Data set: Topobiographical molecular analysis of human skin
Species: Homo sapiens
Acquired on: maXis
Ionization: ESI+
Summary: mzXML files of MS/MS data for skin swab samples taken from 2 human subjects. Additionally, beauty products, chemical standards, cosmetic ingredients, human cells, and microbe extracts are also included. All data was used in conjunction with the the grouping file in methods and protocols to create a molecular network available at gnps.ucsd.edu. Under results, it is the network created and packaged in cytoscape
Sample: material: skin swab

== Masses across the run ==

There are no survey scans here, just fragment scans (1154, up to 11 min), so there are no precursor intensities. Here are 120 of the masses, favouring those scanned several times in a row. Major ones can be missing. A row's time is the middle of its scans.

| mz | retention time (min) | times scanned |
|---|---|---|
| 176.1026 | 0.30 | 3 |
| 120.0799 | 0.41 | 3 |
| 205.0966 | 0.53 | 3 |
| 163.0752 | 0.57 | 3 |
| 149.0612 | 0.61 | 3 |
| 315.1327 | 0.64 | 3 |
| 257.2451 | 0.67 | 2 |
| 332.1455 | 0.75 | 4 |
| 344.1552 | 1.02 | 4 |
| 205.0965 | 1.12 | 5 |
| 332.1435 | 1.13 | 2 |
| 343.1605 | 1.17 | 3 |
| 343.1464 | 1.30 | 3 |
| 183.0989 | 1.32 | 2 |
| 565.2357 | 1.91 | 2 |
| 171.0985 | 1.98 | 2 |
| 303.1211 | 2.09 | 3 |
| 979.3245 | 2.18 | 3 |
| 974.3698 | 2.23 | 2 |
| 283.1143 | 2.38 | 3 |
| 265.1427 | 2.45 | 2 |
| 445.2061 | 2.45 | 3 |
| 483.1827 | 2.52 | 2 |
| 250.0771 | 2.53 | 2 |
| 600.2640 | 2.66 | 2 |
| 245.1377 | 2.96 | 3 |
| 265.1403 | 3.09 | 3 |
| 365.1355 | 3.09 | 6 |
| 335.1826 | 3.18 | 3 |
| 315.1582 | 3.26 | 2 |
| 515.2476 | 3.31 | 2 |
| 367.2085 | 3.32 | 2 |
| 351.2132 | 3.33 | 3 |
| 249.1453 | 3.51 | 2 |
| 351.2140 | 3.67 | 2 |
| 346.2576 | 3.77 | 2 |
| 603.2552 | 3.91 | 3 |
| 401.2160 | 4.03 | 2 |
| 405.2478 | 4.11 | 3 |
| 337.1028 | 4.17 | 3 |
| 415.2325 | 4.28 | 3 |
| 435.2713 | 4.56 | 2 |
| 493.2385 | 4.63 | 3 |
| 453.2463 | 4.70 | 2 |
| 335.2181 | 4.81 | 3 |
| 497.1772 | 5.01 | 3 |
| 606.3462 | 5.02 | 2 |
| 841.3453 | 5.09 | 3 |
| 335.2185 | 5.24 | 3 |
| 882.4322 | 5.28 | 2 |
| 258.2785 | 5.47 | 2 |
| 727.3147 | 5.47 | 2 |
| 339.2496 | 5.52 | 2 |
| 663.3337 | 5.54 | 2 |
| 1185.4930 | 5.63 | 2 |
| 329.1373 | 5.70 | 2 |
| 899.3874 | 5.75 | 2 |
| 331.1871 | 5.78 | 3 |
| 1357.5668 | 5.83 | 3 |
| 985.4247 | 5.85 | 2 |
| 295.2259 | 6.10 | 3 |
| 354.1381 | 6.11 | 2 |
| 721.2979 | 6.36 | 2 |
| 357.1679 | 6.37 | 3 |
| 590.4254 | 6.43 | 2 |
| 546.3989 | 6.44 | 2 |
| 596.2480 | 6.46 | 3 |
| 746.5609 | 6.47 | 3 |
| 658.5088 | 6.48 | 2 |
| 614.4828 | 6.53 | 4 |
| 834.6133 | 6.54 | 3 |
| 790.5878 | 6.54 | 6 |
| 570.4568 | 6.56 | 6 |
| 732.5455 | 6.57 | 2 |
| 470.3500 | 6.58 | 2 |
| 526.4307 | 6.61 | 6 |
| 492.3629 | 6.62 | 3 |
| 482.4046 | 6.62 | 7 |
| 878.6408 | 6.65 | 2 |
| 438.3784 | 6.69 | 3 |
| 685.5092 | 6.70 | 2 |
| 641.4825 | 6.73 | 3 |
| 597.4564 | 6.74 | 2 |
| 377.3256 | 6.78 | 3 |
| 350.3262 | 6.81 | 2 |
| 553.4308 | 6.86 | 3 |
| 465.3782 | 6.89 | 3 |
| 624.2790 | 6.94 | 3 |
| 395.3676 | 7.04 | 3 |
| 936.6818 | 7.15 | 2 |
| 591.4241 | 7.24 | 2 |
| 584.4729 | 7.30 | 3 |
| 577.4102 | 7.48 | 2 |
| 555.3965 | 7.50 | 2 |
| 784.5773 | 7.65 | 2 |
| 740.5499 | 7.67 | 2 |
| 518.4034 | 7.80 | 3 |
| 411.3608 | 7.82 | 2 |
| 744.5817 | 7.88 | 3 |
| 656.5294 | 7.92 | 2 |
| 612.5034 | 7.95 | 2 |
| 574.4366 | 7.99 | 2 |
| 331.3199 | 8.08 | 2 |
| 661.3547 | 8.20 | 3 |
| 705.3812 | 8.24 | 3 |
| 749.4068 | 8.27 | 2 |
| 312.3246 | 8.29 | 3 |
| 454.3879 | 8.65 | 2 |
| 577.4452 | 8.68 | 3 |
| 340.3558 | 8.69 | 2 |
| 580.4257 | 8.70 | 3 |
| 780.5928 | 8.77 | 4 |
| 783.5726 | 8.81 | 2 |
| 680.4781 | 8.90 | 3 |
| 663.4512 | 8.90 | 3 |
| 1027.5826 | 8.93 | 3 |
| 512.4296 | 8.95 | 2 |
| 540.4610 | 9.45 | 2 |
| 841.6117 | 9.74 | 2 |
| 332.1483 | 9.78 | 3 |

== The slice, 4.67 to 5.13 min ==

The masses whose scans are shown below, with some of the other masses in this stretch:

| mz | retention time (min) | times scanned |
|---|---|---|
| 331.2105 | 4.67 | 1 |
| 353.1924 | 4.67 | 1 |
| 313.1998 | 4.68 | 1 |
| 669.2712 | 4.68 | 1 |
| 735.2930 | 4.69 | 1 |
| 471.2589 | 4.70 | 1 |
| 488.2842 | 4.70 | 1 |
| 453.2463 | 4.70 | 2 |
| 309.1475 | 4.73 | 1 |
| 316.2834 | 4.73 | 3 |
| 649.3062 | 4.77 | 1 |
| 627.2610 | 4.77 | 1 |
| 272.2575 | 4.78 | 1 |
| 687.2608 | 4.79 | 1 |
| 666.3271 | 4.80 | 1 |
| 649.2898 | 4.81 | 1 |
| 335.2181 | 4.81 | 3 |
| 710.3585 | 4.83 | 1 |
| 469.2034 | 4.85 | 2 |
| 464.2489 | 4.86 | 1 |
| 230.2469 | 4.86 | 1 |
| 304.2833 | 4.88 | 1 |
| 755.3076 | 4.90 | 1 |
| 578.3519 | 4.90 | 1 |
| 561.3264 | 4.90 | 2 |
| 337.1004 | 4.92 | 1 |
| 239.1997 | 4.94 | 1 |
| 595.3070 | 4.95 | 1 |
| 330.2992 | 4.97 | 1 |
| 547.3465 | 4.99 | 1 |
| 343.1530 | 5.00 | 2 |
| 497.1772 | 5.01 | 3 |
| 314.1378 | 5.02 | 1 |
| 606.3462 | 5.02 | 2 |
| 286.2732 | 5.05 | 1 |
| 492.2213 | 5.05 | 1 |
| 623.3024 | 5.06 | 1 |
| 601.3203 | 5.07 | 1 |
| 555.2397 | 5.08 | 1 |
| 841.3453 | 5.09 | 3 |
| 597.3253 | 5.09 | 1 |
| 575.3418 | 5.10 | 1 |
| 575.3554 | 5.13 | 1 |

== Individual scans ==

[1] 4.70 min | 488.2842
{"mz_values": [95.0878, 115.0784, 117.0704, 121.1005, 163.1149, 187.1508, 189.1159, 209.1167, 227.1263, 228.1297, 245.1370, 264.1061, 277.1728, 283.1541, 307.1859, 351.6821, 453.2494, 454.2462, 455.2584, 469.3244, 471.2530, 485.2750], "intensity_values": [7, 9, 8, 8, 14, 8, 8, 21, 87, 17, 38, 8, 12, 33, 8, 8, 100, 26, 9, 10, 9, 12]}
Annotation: Ion formula probably C24H42NO9+. Confidence 0.65.
Peak formulas, by exact mass:
m/z 471.2530 C24H39O9+ loss of NH3
m/z 454.2462 C23H36NO8+
m/z 453.2494 C24H37O8+ loss of H2O + NH3
m/z 307.1859 C18H27O4+ loss of C6H15NO5
m/z 283.1541 C15H23O5+
m/z 264.1061 C10H18NO7+
m/z 245.1370 C12H21O5+
m/z 227.1263 C12H19O4+
m/z 209.1167 C12H17O3+
m/z 121.1005 C9H13+
m/z 117.0704 C9H9+

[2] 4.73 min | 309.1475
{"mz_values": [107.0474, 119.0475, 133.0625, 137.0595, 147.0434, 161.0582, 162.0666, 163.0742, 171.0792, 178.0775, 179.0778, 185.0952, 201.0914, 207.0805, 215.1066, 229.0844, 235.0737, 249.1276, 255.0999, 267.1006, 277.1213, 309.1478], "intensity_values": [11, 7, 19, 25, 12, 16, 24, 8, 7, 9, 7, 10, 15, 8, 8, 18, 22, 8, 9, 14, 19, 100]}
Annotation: Ion C20H21O3+, likely [M+H]+ of C20H20O3; structure open. Confidence 0.87.
Peak formulas, by exact mass:
m/z 309.1478 C20H21O3+ precursor
m/z 277.1213 C19H17O2+ loss of CH4O
m/z 267.1006 C17H15O3+ loss of C3H6
m/z 255.0999 C16H15O3+ loss of C4H6
m/z 249.1276 C18H17O+ loss of C2H4O2
m/z 235.0737 C16H11O2+ loss of C4H10O
m/z 229.0844 C14H13O3+ loss of C6H8
m/z 215.1066 C14H15O2+ loss of C6H6O
m/z 207.0805 C15H11O+ loss of C5H10O2
m/z 201.0914 C13H13O2+ loss of C7H8O
m/z 185.0952 C13H13O+ loss of C7H8O2
m/z 171.0792 C12H11O+ loss of C8H10O2
m/z 163.0742 C10H11O2+ loss of C10H10O
m/z 161.0582 C10H9O2+ loss of C10H12O
m/z 147.0434 C9H7O2+ loss of C11H14O
m/z 137.0595 C8H9O2+ loss of C12H12O
m/z 133.0625 C9H9O+ loss of C11H12O2
m/z 119.0475 C8H7O+ loss of C12H14O2
m/z 107.0474 C7H7O+

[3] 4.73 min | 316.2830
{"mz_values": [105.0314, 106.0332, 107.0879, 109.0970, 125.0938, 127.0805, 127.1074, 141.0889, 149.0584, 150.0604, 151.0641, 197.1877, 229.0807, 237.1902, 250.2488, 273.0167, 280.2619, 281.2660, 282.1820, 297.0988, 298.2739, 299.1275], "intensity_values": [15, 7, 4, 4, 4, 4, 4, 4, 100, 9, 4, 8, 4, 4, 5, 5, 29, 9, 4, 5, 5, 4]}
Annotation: Ion formula probably C18H38NO3+.

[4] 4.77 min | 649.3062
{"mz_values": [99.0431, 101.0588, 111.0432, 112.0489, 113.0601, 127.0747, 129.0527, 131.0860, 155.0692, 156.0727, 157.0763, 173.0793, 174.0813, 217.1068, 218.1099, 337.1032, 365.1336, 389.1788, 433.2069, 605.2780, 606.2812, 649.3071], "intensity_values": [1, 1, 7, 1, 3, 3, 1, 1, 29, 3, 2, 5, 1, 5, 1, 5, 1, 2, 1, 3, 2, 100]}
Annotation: Ion formula probably C30H49O15+. Confidence 0.66.
Candidates for C30H48O15 [M+H]+, with the chance of each:
22% O=C1CCCCC(=O)OCCOCCOC(=O)CCCCC(=O)OCCOCCOC(=O)CCCCC(=O)OCCOCCO1 (in silico)
78% something else
Peak formulas, by exact mass:
m/z 649.3071 C30H49O15+ precursor
m/z 605.2780 C28H45O14+ loss of C2H4O
m/z 433.2069 C20H33O10+
m/z 389.1788 C18H29O9+
m/z 217.1068 C10H17O5+
m/z 173.0793 C8H13O4+
m/z 155.0692 C8H11O3+
m/z 129.0527 C6H9O3+
m/z 127.0747 C7H11O2+
m/z 113.0601 C6H9O2+
m/z 111.0432 C6H7O2+
m/z 101.0588 C5H9O2+

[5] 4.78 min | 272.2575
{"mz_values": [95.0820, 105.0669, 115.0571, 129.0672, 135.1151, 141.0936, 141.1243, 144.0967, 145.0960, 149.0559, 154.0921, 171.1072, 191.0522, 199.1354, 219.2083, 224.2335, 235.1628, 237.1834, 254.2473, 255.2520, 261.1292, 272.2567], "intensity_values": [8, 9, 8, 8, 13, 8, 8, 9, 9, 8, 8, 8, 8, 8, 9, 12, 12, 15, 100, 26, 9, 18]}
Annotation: Ion formula probably C16H34NO2+. Confidence 0.83.
Peak formulas, by exact mass:
m/z 272.2567 C16H34NO2+ precursor
m/z 254.2473 C16H32NO+ loss of H2O
m/z 224.2335 C15H30N+ loss of CH4O2
m/z 219.2083 C16H27+ loss of 2 H2O + NH3
m/z 135.1151 C10H15+

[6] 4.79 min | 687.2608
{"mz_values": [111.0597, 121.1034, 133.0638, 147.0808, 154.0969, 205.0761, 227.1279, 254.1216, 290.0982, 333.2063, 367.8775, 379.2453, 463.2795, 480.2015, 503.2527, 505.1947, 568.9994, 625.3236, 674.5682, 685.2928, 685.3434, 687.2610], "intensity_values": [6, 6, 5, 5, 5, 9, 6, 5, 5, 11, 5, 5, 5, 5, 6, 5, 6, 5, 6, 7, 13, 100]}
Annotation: Ion formula probably C30H48KO15+. This ion alone may not settle the call.

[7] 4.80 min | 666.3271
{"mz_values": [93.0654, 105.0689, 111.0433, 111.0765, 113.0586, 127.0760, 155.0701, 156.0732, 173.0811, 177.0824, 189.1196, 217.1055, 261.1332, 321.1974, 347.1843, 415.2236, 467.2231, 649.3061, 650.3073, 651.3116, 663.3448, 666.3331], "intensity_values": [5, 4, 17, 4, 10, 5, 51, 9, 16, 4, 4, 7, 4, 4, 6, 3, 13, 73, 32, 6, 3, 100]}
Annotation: Ion C30H52NO15+, likely [M+NH4]+ of C30H48O15; structure open. This scan alone may not settle the call. Confidence 0.79.
Candidates for C30H48O15 [M+NH4]+, with the chance of each:
15% O=C1CCCCC(=O)OCCOCCOC(=O)CCCCC(=O)OCCOCCOC(=O)CCCCC(=O)OCCOCCO1 (in silico)
85% something else
Peak formulas, by exact mass:
m/z 666.3331 C30H52NO15+ precursor
m/z 649.3061 C30H49O15+ loss of NH3
m/z 347.1843 C20H27O5+
m/z 261.1332 C12H21O6+
m/z 217.1055 C10H17O5+
m/z 173.0811 C8H13O4+
m/z 155.0701 C8H11O3+
m/z 127.0760 C7H11O2+
m/z 113.0586 C6H9O2+
m/z 111.0433 C6H7O2+
m/z 105.0689 C8H9+

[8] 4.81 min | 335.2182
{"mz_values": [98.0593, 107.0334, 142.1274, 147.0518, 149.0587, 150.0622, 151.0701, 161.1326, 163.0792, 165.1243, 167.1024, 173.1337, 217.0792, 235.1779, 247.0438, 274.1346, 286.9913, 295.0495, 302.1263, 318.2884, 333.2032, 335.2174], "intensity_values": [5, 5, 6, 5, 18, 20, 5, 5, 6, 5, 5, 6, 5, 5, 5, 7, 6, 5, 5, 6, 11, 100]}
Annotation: Ion formula probably C20H31O4+. This scan alone may not settle the call.

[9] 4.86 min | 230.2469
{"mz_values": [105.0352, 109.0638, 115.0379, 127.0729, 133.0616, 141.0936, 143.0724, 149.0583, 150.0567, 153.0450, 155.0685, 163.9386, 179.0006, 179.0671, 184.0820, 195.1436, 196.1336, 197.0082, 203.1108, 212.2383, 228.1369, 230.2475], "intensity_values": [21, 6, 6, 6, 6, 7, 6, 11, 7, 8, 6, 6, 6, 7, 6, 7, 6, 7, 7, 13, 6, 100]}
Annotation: Ion formula probably C14H32NO+. This scan alone may not settle the call.

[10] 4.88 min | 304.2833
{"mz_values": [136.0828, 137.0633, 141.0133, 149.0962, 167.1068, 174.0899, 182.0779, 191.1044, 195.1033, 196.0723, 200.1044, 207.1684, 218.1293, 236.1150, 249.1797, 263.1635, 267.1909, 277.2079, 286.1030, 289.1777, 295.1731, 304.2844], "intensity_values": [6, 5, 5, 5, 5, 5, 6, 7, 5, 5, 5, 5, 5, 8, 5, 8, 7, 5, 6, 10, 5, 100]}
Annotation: Ion formula probably C17H38NO3+. This scan alone may not settle the call.

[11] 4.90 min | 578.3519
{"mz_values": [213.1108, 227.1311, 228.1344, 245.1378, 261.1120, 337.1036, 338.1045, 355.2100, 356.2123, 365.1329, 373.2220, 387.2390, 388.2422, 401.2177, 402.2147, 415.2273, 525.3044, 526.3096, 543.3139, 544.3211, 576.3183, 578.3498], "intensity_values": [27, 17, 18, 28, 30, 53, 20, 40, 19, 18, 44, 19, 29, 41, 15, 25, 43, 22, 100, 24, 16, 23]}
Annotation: Ion formula probably C28H52NO11+. This scan alone may not settle the call. Confidence 0.87.
Peak formulas, by exact mass:
m/z 578.3498 C28H52NO11+ precursor
m/z 543.3139 C28H47O10+ loss of H2O + NH3
m/z 525.3044 C28H45O9+ loss of 2 H2O + NH3
m/z 415.2273 C21H35O8+ loss of C7H17NO3
m/z 402.2147 C19H32NO8+ loss of C9H20O3
m/z 401.2177 C20H33O8+ loss of C8H19NO3
m/z 387.2390 C20H35O7+ loss of C8H17NO4
m/z 373.2220 C19H33O7+
m/z 355.2100 C19H31O6+
m/z 261.1120 C15H17O4+
m/z 245.1378 C12H21O5+
m/z 213.1108 C11H17O4+

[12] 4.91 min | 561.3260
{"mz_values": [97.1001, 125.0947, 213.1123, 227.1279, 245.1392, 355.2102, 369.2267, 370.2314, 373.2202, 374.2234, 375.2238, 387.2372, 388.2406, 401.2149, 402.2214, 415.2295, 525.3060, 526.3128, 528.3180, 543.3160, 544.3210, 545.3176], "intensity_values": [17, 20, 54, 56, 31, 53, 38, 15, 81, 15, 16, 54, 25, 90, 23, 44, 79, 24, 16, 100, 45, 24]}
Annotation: Ion formula probably C28H49O11+.
Peak formulas, by exact mass:
m/z 543.3160 C28H47O10+ loss of H2O
m/z 525.3060 C28H45O9+ loss of 2 H2O
m/z 415.2295 C21H35O8+ loss of C7H14O3
m/z 401.2149 C20H33O8+ loss of C8H16O3
m/z 387.2372 C20H35O7+ loss of C8H14O4
m/z 373.2202 C19H33O7+ loss of C9H16O4
m/z 369.2267 C20H33O6+ loss of C8H16O5
m/z 355.2102 C19H31O6+
m/z 245.1392 C12H21O5+
m/z 227.1279 C12H19O4+
m/z 213.1123 C11H17O4+
m/z 125.0947 C8H13O+
m/z 97.1001 C7H13+

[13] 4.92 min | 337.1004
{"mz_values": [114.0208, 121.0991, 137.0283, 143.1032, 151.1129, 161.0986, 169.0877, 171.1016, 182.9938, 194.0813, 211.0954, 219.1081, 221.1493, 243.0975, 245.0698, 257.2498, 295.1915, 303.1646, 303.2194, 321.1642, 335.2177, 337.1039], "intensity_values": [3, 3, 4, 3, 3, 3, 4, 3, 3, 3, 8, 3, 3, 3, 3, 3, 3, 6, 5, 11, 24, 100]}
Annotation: Ion formula probably C18H18NaO5+. This ion alone may not settle the call.

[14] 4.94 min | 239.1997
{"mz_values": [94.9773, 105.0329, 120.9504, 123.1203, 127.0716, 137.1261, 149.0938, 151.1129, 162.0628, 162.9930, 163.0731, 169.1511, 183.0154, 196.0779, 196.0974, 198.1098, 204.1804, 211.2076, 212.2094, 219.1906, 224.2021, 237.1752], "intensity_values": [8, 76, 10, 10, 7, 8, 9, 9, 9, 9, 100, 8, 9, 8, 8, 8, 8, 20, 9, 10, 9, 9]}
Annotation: Ion formula probably C15H27O2+. This scan alone may not settle the call. Some main peaks are unassigned, so the spectrum may be mixed.

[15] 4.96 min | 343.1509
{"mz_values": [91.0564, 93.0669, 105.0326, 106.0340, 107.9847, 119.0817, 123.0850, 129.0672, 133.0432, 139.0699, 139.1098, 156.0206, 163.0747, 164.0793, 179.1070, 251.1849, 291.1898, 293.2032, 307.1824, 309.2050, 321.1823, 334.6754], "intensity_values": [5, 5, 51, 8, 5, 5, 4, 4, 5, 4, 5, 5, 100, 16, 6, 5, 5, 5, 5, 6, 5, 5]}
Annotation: Likely Di(propylene glycol) dibenzoate, CC(COCC(C)OC(=O)c1ccccc1)OC(=O)c1ccccc1 or a close isomer (C20H22O5, [M+H]+). Confidence 0.75.
Candidates for C20H22O5 [M+H]+, with the chance of each:
43% Di(propylene glycol) dibenzoate, CC(COCC(C)OC(=O)c1ccccc1)OC(=O)c1ccccc1
18% 2-(2-benzoyloxypropoxy)propyl benzoate, CC(COC(=O)c1ccccc1)OCC(C)OC(=O)c1ccccc1
7% 3-(3-benzoyloxypropoxy)propyl benzoate, O=C(OCCCOCCCOC(=O)c1ccccc1)c1ccccc1
32% something else
Peak formulas, by exact mass:
m/z 179.1070 C11H15O2+ loss of C9H8O3
m/z 163.0747 C10H11O2+ loss of C10H12O3
m/z 139.1098 C9H15O+
m/z 105.0326 C7H5O+

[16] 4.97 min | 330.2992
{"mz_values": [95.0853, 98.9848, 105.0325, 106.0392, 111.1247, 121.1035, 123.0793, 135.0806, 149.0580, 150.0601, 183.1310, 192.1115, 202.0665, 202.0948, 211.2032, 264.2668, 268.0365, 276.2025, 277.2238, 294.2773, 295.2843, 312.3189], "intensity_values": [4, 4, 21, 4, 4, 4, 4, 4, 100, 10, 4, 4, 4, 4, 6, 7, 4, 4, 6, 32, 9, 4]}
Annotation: Ion formula probably C19H40NO3+. Some main peaks are unassigned, so the spectrum may be mixed.

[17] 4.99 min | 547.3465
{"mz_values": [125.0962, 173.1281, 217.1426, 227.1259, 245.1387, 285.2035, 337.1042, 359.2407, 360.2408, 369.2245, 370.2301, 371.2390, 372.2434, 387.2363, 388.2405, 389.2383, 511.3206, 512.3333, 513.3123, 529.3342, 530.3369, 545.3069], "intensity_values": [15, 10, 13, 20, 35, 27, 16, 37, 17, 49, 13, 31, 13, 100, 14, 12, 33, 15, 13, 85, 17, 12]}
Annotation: Ion formula probably C28H51O10+.
Peak formulas, by exact mass:
m/z 529.3342 C28H49O9+ loss of H2O
m/z 511.3206 C28H47O8+ loss of 2 H2O
m/z 387.2363 C20H35O7+ loss of C8H16O3
m/z 371.2390 C20H35O6+ loss of C8H16O4
m/z 369.2245 C20H33O6+ loss of C8H18O4
m/z 359.2407 C19H35O6+ loss of C9H16O4
m/z 285.2035 C16H29O4+
m/z 245.1387 C12H21O5+
m/z 227.1259 C12H19O4+
m/z 217.1426 C11H21O4+
m/z 125.0962 C8H13O+

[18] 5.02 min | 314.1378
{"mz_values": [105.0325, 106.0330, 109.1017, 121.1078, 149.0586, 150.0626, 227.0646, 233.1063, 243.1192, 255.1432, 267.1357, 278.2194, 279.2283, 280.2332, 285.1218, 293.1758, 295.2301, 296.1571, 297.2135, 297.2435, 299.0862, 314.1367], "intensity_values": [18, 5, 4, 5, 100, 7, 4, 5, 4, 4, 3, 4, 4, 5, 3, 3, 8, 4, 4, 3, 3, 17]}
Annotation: Ion formula probably C18H20NO4+. Confidence 0.87.
Peak formulas, by exact mass:
m/z 314.1367 C18H20NO4+ precursor
m/z 149.0586 C9H9O2+ loss of C9H11NO2
m/z 105.0325 C7H5O+

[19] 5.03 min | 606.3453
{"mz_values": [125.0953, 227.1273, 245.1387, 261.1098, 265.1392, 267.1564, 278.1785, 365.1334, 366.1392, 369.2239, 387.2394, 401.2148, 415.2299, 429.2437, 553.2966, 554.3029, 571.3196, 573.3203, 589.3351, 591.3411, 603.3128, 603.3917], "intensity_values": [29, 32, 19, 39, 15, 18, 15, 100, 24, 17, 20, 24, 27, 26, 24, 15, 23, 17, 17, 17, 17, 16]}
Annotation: Ion formula probably C29H52NO12+. This scan alone may not settle the call. Confidence 0.81.
Peak formulas, by exact mass:
m/z 553.2966 C29H45O10+ loss of 2 H2O + NH3
m/z 429.2437 C22H37O8+ loss of C7H15NO4
m/z 415.2299 C21H35O8+ loss of C8H17NO4
m/z 401.2148 C20H33O8+
m/z 387.2394 C20H35O7+
m/z 369.2239 C20H33O6+
m/z 267.1564 C15H23O4+
m/z 265.1392 C15H21O4+
m/z 261.1098 C15H17O4+
m/z 245.1387 C12H21O5+
m/z 227.1273 C12H19O4+
m/z 125.0953 C8H13O+

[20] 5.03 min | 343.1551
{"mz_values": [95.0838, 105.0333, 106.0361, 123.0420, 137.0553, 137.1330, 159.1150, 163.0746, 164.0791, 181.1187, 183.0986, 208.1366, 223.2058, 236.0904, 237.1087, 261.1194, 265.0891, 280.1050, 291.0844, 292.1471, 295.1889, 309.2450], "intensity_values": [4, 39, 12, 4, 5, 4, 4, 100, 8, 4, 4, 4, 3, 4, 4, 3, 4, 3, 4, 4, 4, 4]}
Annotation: Likely Di(propylene glycol) dibenzoate, CC(COCC(C)OC(=O)c1ccccc1)OC(=O)c1ccccc1 or a close isomer (C20H22O5, [M+H]+). Confidence 0.78.
Candidates for C20H22O5 [M+H]+, with the chance of each:
28% Di(propylene glycol) dibenzoate, CC(COCC(C)OC(=O)c1ccccc1)OC(=O)c1ccccc1
11% 2-(2-benzoyloxypropoxy)propyl benzoate, CC(COC(=O)c1ccccc1)OCC(C)OC(=O)c1ccccc1
10% 3-(3-benzoyloxypropoxy)propyl benzoate, O=C(OCCCOCCCOC(=O)c1ccccc1)c1ccccc1
9% 2-(1-benzoyloxypropan-2-yloxy)propyl benzoate, CC(COC(=O)c1ccccc1)OC(C)COC(=O)c1ccccc1
42% something else
Peak formulas, by exact mass:
m/z 163.0746 C10H11O2+ loss of C10H12O3
m/z 137.1330 C10H17+
m/z 105.0333 C7H5O+
m/z 95.0838 C7H11+

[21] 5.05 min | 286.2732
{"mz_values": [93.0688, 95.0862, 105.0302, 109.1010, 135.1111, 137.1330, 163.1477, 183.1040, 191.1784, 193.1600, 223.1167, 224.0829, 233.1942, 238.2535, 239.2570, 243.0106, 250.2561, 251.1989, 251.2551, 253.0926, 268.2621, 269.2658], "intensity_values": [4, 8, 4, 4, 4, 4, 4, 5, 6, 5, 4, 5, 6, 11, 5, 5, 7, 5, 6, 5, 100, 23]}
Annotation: Ion C17H36NO2+, likely [M+H]+ of C17H35NO2; structure open. Confidence 0.72.
Peak formulas, by exact mass:
m/z 268.2621 C17H34NO+ loss of H2O
m/z 238.2535 C16H32N+ loss of CH4O2
m/z 191.1784 C14H23+
m/z 137.1330 C10H17+
m/z 109.1010 C8H13+
m/z 95.0862 C7H11+
m/z 93.0688 C7H9+

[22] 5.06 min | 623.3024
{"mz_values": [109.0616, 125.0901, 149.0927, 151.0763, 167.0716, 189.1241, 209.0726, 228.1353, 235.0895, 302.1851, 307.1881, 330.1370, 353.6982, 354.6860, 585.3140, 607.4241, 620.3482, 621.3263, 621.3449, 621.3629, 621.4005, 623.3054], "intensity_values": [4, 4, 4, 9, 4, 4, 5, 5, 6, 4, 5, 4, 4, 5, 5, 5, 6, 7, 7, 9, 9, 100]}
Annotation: Ion formula probably C30H48NaO12+. This ion alone may not settle the call. Confidence 0.69.
Peak formulas, by exact mass:
m/z 623.3054 C30H48NaO12+ precursor
m/z 151.0763 C9H11O2+
m/z 149.0927 C8H14NaO+
m/z 109.0616 C5H10NaO+

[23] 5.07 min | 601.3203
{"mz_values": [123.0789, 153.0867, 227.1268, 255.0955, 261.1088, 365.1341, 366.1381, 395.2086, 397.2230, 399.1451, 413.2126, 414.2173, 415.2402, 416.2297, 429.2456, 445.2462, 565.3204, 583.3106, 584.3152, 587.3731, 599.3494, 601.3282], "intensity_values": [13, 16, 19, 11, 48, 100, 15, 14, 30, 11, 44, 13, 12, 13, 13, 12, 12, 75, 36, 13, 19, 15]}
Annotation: Ion formula probably C30H49O12+. This scan alone may not settle the call. Confidence 0.74.
Peak formulas, by exact mass:
m/z 583.3106 C30H47O11+ loss of H2O
m/z 429.2456 C22H37O8+ loss of C8H12O4
m/z 413.2126 C21H33O8+ loss of C9H16O4
m/z 399.1451 C15H27O12+
m/z 397.2230 C21H33O7+
m/z 395.2086 C21H31O7+
m/z 261.1088 C15H17O4+
m/z 227.1268 C12H19O4+
m/z 123.0789 C8H11O+

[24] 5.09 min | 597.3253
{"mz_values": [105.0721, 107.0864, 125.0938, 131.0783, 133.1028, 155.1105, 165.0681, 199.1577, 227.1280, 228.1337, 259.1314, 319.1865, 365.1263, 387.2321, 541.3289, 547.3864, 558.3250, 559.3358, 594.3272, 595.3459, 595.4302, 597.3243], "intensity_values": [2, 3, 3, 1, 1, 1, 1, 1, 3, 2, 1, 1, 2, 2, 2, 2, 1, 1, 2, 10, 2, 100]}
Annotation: Ion formula C29H50NaO11+; adduct and structure open. This ion alone may not settle the call.

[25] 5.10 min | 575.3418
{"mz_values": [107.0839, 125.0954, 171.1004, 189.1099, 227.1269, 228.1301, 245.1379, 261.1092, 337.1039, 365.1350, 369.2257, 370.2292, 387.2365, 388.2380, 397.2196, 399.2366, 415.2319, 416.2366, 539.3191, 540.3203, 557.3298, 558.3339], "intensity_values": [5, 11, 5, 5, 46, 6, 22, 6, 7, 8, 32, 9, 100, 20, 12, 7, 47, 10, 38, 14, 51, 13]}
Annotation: Ion formula probably C29H51O11+.
Peak formulas, by exact mass:
m/z 557.3298 C29H49O10+ loss of H2O
m/z 539.3191 C29H47O9+ loss of 2 H2O
m/z 415.2319 C21H35O8+ loss of C8H16O3
m/z 399.2366 C21H35O7+ loss of C8H16O4
m/z 397.2196 C21H33O7+ loss of C8H18O4
m/z 387.2365 C20H35O7+ loss of C9H16O4
m/z 369.2257 C20H33O6+
m/z 261.1092 C15H17O4+
m/z 245.1379 C12H21O5+
m/z 227.1269 C12H19O4+
m/z 189.1099 C9H17O4+
m/z 171.1004 C9H15O3+
m/z 125.0954 C8H13O+
m/z 107.0839 C8H11+

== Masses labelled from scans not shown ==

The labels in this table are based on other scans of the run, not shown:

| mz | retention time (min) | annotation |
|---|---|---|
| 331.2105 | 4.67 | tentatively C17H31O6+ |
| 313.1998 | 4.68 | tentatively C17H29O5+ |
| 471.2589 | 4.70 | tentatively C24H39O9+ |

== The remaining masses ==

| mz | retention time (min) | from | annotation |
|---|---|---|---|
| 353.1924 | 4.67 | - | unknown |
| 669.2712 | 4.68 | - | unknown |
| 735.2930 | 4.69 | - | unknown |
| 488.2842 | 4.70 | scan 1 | tentatively C24H42NO9+ |
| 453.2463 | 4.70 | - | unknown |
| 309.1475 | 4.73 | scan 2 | probably C20H20O3 [M+H]+ |
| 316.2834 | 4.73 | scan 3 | tentatively C18H38NO3+ |
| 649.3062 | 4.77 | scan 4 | tentatively C30H49O15+ |
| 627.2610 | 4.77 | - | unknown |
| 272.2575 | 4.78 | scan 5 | tentatively C16H34NO2+ |
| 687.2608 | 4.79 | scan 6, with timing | probably [M+K]+ of the molecule that gives 666.3271 (C30H48O15) |
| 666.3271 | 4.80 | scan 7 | probably C30H48O15 [M+NH4]+ |
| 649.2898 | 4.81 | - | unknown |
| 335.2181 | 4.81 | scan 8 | tentatively C20H31O4+ |
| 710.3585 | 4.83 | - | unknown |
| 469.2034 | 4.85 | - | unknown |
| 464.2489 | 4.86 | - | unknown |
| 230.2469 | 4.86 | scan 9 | tentatively C14H32NO+ |
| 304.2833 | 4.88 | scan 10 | tentatively C17H38NO3+ |
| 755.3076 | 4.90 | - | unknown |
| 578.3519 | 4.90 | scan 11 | tentatively C28H52NO11+ |
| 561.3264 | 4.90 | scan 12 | tentatively C28H49O11+ |
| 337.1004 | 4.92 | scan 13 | tentatively C18H18NaO5+ |
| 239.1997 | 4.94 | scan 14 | tentatively C15H27O2+ (the spectrum may be mixed) |
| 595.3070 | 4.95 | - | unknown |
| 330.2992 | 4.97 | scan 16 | tentatively C19H40NO3+ (the spectrum may be mixed) |
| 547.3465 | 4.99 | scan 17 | tentatively C28H51O10+ |
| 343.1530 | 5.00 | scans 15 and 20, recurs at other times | likely Di(propylene glycol) dibenzoate or an isomer, C20H22O5 [M+H]+, usually a lab contaminant (perhaps background, or a peak's tail) |
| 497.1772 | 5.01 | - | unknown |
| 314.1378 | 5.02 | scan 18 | tentatively C18H20NO4+ |
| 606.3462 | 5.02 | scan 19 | tentatively C29H52NO12+ |
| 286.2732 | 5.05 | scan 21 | probably C17H35NO2 [M+H]+ |
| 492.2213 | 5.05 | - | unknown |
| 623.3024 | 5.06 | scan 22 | tentatively C30H48NaO12+ |
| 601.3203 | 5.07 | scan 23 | tentatively C30H49O12+ |
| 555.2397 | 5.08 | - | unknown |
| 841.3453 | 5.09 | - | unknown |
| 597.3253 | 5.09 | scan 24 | probably C29H50NaO11+ |
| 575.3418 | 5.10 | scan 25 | tentatively C29H51O11+ |
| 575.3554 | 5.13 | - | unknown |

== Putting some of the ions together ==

- At 4.80 min, 2 masses probably come from one molecule, C30H48O15: 666.3271 [M+NH4]+ and 687.2608 [M+K]+.